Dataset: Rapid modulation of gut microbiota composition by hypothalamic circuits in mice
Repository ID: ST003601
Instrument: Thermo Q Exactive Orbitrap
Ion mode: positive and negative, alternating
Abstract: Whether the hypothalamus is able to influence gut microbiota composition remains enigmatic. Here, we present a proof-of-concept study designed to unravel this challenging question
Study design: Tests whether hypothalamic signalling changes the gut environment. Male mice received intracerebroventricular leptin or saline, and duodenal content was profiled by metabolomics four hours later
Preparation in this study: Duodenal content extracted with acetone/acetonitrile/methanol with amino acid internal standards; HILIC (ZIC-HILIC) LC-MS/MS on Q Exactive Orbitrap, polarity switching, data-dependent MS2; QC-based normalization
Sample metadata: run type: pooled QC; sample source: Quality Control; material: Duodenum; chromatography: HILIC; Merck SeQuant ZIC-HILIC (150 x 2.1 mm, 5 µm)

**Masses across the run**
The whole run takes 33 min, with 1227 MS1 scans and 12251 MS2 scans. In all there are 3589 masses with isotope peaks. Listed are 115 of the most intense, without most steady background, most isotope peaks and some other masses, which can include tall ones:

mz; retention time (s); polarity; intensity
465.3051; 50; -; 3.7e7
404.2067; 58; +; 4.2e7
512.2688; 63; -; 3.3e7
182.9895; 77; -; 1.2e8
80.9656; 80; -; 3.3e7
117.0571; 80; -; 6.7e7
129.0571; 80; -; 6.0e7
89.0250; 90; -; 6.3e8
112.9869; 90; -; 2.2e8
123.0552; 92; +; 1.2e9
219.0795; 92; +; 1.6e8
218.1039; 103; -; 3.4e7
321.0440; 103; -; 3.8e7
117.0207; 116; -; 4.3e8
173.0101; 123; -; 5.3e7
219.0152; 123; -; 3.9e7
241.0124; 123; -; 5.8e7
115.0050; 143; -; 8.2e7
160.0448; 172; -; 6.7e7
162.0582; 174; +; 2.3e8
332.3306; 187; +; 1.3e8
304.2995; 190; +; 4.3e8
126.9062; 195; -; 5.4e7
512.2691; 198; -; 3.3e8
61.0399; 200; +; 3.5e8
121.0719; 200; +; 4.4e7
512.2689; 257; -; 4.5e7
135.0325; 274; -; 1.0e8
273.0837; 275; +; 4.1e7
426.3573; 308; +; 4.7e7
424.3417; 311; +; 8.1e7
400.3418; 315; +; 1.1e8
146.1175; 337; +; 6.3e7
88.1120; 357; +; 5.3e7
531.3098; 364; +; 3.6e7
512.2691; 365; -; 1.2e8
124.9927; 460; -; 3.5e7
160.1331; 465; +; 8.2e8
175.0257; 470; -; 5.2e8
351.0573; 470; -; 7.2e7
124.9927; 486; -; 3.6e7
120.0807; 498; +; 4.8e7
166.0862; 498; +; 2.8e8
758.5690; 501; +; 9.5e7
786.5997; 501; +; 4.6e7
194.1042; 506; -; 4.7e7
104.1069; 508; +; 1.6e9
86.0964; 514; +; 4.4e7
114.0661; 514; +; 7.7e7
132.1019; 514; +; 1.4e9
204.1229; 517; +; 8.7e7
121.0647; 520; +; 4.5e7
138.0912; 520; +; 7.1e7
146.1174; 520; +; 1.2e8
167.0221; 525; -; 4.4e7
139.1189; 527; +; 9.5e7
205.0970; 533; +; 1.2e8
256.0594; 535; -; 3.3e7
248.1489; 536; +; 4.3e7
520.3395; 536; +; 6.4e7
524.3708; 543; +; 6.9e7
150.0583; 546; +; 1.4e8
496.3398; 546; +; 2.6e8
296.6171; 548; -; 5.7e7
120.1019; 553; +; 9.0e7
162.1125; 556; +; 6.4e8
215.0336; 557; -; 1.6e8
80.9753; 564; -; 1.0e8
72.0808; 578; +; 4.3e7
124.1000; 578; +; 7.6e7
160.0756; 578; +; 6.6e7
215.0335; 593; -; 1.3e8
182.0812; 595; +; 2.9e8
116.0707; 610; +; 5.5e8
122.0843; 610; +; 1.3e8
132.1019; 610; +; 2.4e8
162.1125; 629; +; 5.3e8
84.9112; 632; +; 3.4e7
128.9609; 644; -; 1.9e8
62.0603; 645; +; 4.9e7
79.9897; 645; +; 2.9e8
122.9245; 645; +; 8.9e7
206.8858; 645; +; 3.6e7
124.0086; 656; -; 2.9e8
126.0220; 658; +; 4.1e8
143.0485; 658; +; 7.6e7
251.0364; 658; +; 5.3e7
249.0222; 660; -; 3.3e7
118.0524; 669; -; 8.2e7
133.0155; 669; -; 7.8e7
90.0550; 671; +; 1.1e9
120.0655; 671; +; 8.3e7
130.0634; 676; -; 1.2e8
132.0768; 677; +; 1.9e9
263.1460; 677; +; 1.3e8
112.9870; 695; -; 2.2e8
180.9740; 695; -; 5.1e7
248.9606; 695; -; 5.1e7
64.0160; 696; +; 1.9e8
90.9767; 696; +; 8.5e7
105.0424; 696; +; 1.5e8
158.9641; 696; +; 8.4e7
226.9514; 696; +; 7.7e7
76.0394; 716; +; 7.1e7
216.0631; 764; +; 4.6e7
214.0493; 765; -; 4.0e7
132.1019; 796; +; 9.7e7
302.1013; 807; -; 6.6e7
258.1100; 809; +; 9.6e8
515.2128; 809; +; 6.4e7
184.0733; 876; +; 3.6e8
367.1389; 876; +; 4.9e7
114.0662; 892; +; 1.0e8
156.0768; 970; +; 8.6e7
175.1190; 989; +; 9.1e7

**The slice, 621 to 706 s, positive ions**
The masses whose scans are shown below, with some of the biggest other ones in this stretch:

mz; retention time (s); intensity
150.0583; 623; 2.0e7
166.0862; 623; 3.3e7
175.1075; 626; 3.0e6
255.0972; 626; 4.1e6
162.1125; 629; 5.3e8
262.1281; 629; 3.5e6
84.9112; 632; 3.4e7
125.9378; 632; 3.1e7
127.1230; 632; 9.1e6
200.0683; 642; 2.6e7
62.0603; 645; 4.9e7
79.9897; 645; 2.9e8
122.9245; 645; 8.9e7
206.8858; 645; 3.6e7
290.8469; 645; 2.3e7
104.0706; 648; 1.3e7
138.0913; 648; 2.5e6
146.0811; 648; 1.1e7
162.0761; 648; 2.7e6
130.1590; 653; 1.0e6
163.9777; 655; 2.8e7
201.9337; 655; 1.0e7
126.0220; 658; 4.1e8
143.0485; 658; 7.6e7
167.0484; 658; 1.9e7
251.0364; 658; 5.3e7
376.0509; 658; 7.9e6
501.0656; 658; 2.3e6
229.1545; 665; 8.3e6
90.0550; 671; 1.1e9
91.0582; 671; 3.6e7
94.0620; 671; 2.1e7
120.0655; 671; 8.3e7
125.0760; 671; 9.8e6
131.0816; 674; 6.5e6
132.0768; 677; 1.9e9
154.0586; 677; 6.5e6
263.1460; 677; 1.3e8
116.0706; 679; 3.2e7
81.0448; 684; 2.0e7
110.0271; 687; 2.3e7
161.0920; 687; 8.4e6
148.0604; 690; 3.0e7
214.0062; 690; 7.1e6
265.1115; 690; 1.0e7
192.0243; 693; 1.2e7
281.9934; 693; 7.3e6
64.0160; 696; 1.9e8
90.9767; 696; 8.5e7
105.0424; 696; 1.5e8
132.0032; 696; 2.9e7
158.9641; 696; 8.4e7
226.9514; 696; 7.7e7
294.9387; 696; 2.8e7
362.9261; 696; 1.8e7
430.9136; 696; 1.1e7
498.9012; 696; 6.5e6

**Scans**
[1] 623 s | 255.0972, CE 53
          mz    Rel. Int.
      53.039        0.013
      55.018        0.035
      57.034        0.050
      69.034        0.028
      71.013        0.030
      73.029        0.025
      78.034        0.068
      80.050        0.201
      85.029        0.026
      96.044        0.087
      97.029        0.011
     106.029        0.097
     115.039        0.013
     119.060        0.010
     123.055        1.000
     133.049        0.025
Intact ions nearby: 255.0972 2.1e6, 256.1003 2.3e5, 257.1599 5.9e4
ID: [M]+, C11H15N2O5, O=C(N)c1ccc[n+](C2OC(CO)C(O)C2O)c1, Nicotinamide riboside [level 2] Isomers are not excluded. (Organooxygen compounds).
Peak formulas, by exact mass: 55.018: C3H3O+; 57.034: C3H5O+; 69.034: C4H5O+; 71.013: C3H3O2+; 73.029: C3H5O2+; 78.034: C5H4N+; 80.050: C5H6N+; 85.029: C4H5O2+; 96.044: C5H6NO+; 106.029: C6H4NO+; 123.055: C6H7N2O+

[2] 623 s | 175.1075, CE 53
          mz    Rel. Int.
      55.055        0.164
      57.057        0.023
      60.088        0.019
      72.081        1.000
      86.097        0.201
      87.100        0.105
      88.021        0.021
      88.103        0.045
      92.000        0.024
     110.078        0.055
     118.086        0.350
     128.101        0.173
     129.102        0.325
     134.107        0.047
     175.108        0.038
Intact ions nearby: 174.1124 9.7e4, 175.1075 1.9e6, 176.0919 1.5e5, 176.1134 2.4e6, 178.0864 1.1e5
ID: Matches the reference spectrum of Gly-Val. Formula C7H14N2O3, ion [M+H]+, structure CC(C)C(NC(=O)CN)C(=O)O.
Peak formulas, by exact mass: 55.055: C4H7+; 72.081: C4H10N+ valine immonium; 118.086: C5H12NO2+ (piece *NC(C(=O)O)C(C)C); 129.102: C6H13N2O+ (CH2O2 lost); 175.108: C7H15N2O3+ precursor

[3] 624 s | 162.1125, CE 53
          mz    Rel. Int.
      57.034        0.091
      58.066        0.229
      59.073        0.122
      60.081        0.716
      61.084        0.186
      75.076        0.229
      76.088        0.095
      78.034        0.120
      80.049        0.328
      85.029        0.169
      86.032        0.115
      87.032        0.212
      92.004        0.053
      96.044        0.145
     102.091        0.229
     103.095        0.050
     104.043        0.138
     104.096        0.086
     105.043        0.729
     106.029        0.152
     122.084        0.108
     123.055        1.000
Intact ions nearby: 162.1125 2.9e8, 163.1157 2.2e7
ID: Ion formula C7H16NO3+; adduct and structure open.

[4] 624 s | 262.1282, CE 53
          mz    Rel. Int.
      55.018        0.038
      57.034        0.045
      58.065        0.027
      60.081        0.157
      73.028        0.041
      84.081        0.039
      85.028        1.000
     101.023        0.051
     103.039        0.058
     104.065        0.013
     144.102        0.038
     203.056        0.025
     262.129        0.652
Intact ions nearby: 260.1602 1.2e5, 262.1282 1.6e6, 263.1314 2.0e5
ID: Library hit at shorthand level: CAR 4:1;O2 | C11H19NO6 | [M+H]+.
Peak formulas, by exact mass: 57.034: C3H5O+; 60.081: C3H10N+; 73.028: C3H5O2+; 85.028: C4H5O2+; 101.023: C4H5O3+; 103.039: C4H7O3+; 144.102: C7H14NO2+; 203.056: C8H11O6+ (C3H9N lost); 262.129: C11H20NO6+ precursor

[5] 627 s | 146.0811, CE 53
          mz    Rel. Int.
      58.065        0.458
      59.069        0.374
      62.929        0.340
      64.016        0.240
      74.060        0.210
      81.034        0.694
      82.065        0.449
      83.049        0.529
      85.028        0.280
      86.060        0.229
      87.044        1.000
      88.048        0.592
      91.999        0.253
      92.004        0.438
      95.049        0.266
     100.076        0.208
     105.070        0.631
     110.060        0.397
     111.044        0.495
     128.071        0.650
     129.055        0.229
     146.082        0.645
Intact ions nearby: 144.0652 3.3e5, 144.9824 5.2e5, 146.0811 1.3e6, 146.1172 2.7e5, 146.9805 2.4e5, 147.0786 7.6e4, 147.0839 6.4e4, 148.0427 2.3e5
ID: Ion formula C6H12NO3+; adduct and structure open. (p = 1.00).
Peak formulas, by exact mass: 58.065: C3H8N+ (C3H4O3 lost); 74.060: C3H8NO+ (C3H4O2 lost); 81.034: C5H5O+; 82.065: C5H8N+ (CH2O2 + H2O lost); 83.049: C5H7O+ (CH5NO2 lost); 85.028: C4H5O2+ (C2H7NO lost); 86.060: C4H8NO+ (C2H4O2 lost); 87.044: C4H7O2+ (C2H5NO lost); 100.076: C5H10NO+ (CH2O2 lost); 110.060: C6H8NO+ (2 H2O lost); 111.044: C6H7O2+ (H2O + NH3 lost); 128.071: C6H10NO2+ (H2O lost); 129.055: C6H9O3+ (NH3 lost); 146.082: C6H12NO3+ precursor

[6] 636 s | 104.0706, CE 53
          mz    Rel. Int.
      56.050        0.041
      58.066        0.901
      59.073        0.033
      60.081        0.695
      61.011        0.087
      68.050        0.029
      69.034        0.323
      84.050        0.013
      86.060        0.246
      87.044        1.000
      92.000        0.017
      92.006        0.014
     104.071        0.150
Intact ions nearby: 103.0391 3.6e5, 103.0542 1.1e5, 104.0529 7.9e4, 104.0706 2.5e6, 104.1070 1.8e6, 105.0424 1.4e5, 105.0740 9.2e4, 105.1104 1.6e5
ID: C4H10NO2+; most likely C4H9NO2 as [M+H]+. No structure assigned. (p = 0.87).
Peak formulas, by exact mass: 56.050: C3H6N+ (CH4O2 lost); 58.066: C3H8N+ (CH2O2 lost); 60.081: C3H10N+ (CO2 lost); 69.034: C4H5O+ (H2O + NH3 lost); 86.060: C4H8NO+ (H2O lost); 87.044: C4H7O2+ (NH3 lost); 104.071: C4H10NO2+ precursor

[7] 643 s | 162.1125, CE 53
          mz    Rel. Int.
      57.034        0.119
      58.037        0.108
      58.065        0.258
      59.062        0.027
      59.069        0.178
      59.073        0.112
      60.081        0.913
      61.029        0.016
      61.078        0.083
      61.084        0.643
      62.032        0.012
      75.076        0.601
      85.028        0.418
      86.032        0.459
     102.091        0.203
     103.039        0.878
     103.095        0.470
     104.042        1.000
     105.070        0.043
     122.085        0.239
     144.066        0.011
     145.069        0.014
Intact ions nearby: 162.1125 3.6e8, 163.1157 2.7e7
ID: Ion formula C7H16NO3+; adduct and structure open. Some main peaks are unassigned, so the spectrum may be mixed.

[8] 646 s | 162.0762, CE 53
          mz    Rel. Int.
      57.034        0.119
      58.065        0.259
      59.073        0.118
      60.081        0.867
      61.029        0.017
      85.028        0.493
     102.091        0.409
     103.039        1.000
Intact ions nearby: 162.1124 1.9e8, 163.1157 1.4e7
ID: Ion formula C6H12NO4+; adduct and structure open. (p = 1.00).
Peak formulas, by exact mass: 57.034: C3H5O+; 58.065: C3H8N+; 60.081: C3H10N+; 85.028: C4H5O2+ (C2H7NO2 lost); 103.039: C4H7O3+ (C2H5NO lost)
Possible structures for C6H11NO4 [M+H]+ (probability): 5% 3-aminoadipic acid, NC(CCC(=O)O)CC(=O)O; 4% Aminoadipate, NC(CCCC(=O)O)C(=O)O; 4% 6-amino-4-hydroxy-6-oxohexanoic acid, NC(=O)CC(O)CCC(=O)O; 87% other

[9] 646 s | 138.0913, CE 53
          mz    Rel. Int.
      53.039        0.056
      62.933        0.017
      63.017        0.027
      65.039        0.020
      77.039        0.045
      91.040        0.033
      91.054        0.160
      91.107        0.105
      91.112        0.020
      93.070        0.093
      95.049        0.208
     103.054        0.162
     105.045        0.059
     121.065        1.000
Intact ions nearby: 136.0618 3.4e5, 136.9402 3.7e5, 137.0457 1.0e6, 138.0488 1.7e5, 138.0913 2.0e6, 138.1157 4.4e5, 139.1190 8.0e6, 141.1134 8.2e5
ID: Ion formula C8H12NO+; adduct and structure open. (p = 1.00).
Peak formulas, by exact mass: 53.039: C4H5+ (C4H7NO lost); 77.039: C6H5+ (C2H7NO lost); 91.054: C7H7+ (CH5NO lost); 93.070: C7H9+ (CH3NO lost); 95.049: C6H7O+ (C2H5N lost); 103.054: C8H7+ (H2O + NH3 lost); 121.065: C8H9O+ (NH3 lost)

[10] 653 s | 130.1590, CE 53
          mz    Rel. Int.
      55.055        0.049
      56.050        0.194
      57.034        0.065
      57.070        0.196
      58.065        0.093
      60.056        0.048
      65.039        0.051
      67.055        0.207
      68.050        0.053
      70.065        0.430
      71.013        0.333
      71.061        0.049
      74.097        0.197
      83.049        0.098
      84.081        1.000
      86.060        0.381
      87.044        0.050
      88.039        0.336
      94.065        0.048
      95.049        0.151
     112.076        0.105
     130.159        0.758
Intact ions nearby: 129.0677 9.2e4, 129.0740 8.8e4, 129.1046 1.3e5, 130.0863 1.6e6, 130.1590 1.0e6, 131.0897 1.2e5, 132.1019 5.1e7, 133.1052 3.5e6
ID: Ion formula C8H20N+; adduct and structure open. The spectrum may be mixed.

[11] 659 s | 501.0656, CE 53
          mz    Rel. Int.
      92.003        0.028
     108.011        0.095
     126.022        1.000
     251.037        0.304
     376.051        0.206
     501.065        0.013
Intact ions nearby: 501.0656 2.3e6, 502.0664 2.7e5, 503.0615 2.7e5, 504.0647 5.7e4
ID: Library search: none. Tentative formulas, best first: C15H21N2O15S+, score 0.13.

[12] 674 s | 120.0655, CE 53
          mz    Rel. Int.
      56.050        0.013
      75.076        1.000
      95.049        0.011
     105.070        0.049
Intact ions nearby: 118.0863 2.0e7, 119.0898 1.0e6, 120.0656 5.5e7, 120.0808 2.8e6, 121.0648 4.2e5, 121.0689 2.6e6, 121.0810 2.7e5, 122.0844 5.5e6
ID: Best ion formula, uncertain: C4H10NO3+. Some main peaks are unassigned, so the spectrum may be mixed.

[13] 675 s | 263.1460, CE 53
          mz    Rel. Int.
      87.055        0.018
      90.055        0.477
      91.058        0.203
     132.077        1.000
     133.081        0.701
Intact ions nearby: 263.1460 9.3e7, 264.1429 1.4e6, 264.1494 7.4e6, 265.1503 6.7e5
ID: Best ion formula, uncertain: C8H19N6O4+. (p = 0.86). Class: Carboxylic acids and derivatives.
Peak formulas, by exact mass: 90.055: C3H8NO2+; 132.077: C4H10N3O2+

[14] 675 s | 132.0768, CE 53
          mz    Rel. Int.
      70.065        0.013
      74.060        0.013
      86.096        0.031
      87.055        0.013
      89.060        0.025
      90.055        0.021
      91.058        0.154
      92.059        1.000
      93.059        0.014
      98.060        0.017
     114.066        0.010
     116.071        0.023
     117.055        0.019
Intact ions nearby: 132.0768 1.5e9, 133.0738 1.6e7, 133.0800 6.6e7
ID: Ion formula C4H10N3O2+; adduct and structure open. This scan alone may not settle the call.

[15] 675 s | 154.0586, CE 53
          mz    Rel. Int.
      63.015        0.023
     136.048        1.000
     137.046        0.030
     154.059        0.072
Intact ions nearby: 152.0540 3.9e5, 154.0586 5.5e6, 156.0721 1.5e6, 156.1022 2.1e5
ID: Appears at about the same time as scan 14, and together they fit one molecule, C4H9N3O2, as [M+H]+ there and [M+Na]+ here. So this ion is probably C4H9N3NaO2+.
Peak formulas, by exact mass: 136.048: C4H7N3NaO+ (H2O lost); 154.059: C4H9N3NaO2+ precursor
Possible structures for C4H9N3O2 [M+Na]+ (probability): 34% Creatine, CN(CC(=O)O)C(=N)N; 66% other

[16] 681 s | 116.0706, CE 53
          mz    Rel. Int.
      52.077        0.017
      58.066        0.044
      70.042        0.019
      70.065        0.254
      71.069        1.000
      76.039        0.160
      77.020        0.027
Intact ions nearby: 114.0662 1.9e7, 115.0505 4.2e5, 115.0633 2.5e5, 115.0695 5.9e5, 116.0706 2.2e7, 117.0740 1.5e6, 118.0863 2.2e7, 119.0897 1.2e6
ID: C5H10NO2+; most likely C5H9NO2 as [M+H]+. No structure assigned. Some main peaks are unassigned, so the spectrum may be mixed.

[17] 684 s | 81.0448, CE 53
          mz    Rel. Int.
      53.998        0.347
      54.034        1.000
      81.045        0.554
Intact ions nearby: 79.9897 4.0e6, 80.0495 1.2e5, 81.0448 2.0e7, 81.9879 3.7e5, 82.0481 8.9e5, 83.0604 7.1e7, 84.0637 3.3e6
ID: C4H5N2+; most likely C4H4N2 as [M+H]+. No structure assigned. (p = 0.88).
Peak formulas, by exact mass: 54.034: C3H4N+ (HCN lost); 81.045: C4H5N2+ precursor
Possible structures for C4H4N2 [M+H]+ (probability): 29% Pyrimidine, c1cncnc1; 7% Pyridazine, c1ccnnc1; 7% Pyrazine, c1cnccn1; 57% other

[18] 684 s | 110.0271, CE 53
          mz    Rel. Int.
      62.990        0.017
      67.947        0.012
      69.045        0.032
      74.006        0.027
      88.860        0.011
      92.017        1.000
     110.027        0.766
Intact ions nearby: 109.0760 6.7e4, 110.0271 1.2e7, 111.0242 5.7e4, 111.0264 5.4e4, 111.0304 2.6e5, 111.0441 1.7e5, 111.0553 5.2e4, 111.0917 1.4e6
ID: Tentatively Hypotaurine, NCCS(=O)O (C2H7NO2S, [M+H]+). (p = 0.66).
Peak formulas, by exact mass: 92.017: C2H6NOS+ (H2O lost); 110.027: C2H8NO2S+ precursor
Possible structures for C2H7NO2S [M+H]+ (probability): 66% Hypotaurine, NCCS(=O)O; 34% other

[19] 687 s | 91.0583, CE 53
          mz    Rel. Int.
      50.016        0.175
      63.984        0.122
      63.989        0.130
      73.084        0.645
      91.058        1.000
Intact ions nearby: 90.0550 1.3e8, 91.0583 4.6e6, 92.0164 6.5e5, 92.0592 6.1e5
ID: Best ion formula, uncertain: C3H8NO2+. What was isolated is the M+1 isotope of that ion.

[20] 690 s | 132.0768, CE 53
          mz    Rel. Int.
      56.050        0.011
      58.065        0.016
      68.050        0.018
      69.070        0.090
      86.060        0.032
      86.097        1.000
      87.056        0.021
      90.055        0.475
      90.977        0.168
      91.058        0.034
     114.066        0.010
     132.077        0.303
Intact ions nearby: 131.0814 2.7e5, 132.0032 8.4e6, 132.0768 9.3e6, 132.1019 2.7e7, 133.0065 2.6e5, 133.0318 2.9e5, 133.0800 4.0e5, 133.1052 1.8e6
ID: This mass peaks at the same time as that of scan 15, and together they fit one molecule, C4H9N3O2, as [M+Na]+ there and [M+H]+ here. So this ion is probably C4H10N3O2+.

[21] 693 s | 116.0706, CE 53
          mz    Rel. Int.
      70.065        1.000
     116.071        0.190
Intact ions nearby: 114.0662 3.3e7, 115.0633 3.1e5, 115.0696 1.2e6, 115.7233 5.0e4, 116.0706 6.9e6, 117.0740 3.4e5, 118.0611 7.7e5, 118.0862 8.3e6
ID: C5H10NO2+; most likely C5H9NO2 as [M+H]+. No structure assigned. (p = 0.75). Class: Carboxylic acids and derivatives. This scan alone may not settle the call.
Peak formulas, by exact mass: 70.065: C4H8N+ (CH2O2 lost); 116.071: C5H10NO2+ precursor
Possible structures for C5H9NO2 [M+H]+ (probability): 31% Proline, O=C(O)C1CCCN1; 69% other

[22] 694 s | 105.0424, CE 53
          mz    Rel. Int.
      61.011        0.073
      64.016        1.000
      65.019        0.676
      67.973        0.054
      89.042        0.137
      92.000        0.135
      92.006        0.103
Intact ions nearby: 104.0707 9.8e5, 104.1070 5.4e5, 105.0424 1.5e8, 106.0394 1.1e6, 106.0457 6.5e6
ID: Ion formula C4H6N2Na+; adduct and structure open. Another ion of the same compound would help confirm this. Some main peaks are unassigned, so the spectrum may be mixed.

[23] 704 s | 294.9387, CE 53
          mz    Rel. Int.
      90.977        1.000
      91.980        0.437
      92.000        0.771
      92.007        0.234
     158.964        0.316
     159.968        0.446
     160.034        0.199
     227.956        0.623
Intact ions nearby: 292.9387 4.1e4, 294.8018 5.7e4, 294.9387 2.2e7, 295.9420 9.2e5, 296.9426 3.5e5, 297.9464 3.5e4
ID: Reads as salt cluster ion. (p = 0.80)

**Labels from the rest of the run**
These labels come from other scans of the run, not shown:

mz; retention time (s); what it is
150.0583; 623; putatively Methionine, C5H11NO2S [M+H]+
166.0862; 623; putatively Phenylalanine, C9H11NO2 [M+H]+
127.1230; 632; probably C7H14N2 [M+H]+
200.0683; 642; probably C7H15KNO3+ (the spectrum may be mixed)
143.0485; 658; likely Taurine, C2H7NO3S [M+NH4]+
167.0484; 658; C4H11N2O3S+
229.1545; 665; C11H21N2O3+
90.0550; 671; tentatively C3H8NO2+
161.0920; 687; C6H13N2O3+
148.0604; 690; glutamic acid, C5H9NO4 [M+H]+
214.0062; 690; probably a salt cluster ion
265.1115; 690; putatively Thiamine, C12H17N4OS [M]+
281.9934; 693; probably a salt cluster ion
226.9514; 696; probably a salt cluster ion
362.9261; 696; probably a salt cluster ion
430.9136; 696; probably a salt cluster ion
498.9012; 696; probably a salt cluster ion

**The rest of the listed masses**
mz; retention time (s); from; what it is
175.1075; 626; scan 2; putatively Gly-Val, C7H14N2O3 [M+H]+
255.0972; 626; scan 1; putatively Nicotinamide riboside, C11H15N2O5 [M]+
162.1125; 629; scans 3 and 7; probably C7H16NO3+
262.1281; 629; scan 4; putatively CAR 4:1;O2, C11H19NO6 [M+H]+
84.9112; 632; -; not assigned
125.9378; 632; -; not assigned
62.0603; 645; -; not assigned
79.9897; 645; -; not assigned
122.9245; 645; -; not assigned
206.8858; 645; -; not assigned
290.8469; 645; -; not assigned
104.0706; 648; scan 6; probably C4H9NO2 [M+H]+
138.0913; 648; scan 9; C8H12NO+
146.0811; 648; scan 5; C6H12NO3+
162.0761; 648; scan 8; C6H12NO4+
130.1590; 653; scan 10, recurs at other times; probably C8H20N+ (the spectrum may be mixed) (perhaps background, or a peak's tail)
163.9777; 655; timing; probably [M+K]+ of the molecule that gives 143.0485 (likely Taurine)
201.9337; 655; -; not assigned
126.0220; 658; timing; probably [M+H]+ of the molecule that gives 143.0485 (likely Taurine)
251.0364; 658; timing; probably [2M+H]+ of the molecule that gives 143.0485 (likely Taurine)
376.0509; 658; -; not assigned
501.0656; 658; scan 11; not assigned
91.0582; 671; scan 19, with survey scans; probably an isotope peak of 90.0550
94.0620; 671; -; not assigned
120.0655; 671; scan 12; tentatively C4H10NO3+ (the spectrum may be mixed)
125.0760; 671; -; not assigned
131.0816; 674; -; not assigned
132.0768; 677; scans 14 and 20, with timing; probably [M+H]+ of the molecule that gives 154.0586 (C4H9N3O2)
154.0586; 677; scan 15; probably C4H9N3O2 [M+Na]+
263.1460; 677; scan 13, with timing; probably [2M+H]+ of the molecule that gives 154.0586 (C4H9N3O2)
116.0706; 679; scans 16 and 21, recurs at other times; probably C5H9NO2 [M+H]+ (the spectrum may be mixed) (perhaps background, or a peak's tail)
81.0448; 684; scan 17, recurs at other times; probably C4H4N2 [M+H]+ (perhaps background, or a peak's tail)
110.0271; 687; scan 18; tentatively Hypotaurine, C2H7NO2S [M+H]+
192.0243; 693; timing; probably [M+2Na-H]+ of the molecule that gives 148.0604 (glutamic acid)
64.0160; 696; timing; probably an in-source fragment of the molecule that gives 105.0424 (C4H6N2Na+)
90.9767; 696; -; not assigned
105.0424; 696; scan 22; probably C4H6N2Na+ (the spectrum may be mixed)
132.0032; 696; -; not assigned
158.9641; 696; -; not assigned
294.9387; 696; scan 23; probably a salt cluster ion

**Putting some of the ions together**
- At 658 s, 4 masses probably come from one molecule, likely Taurine (C2H7NO3S): 143.0485 [M+NH4]+, 126.0220 [M+H]+, 163.9777 [M+K]+ and 251.0364 [2M+H]+.
- At 677 s, 3 masses probably come from one molecule, C4H9N3O2: 154.0586 [M+Na]+, 132.0768 [M+H]+ and 263.1460 [2M+H]+.
- At 690 s, 2 masses probably come from one molecule, glutamic acid (C5H9NO4): 148.0604 [M+H]+ and 192.0243 [M+2Na-H]+.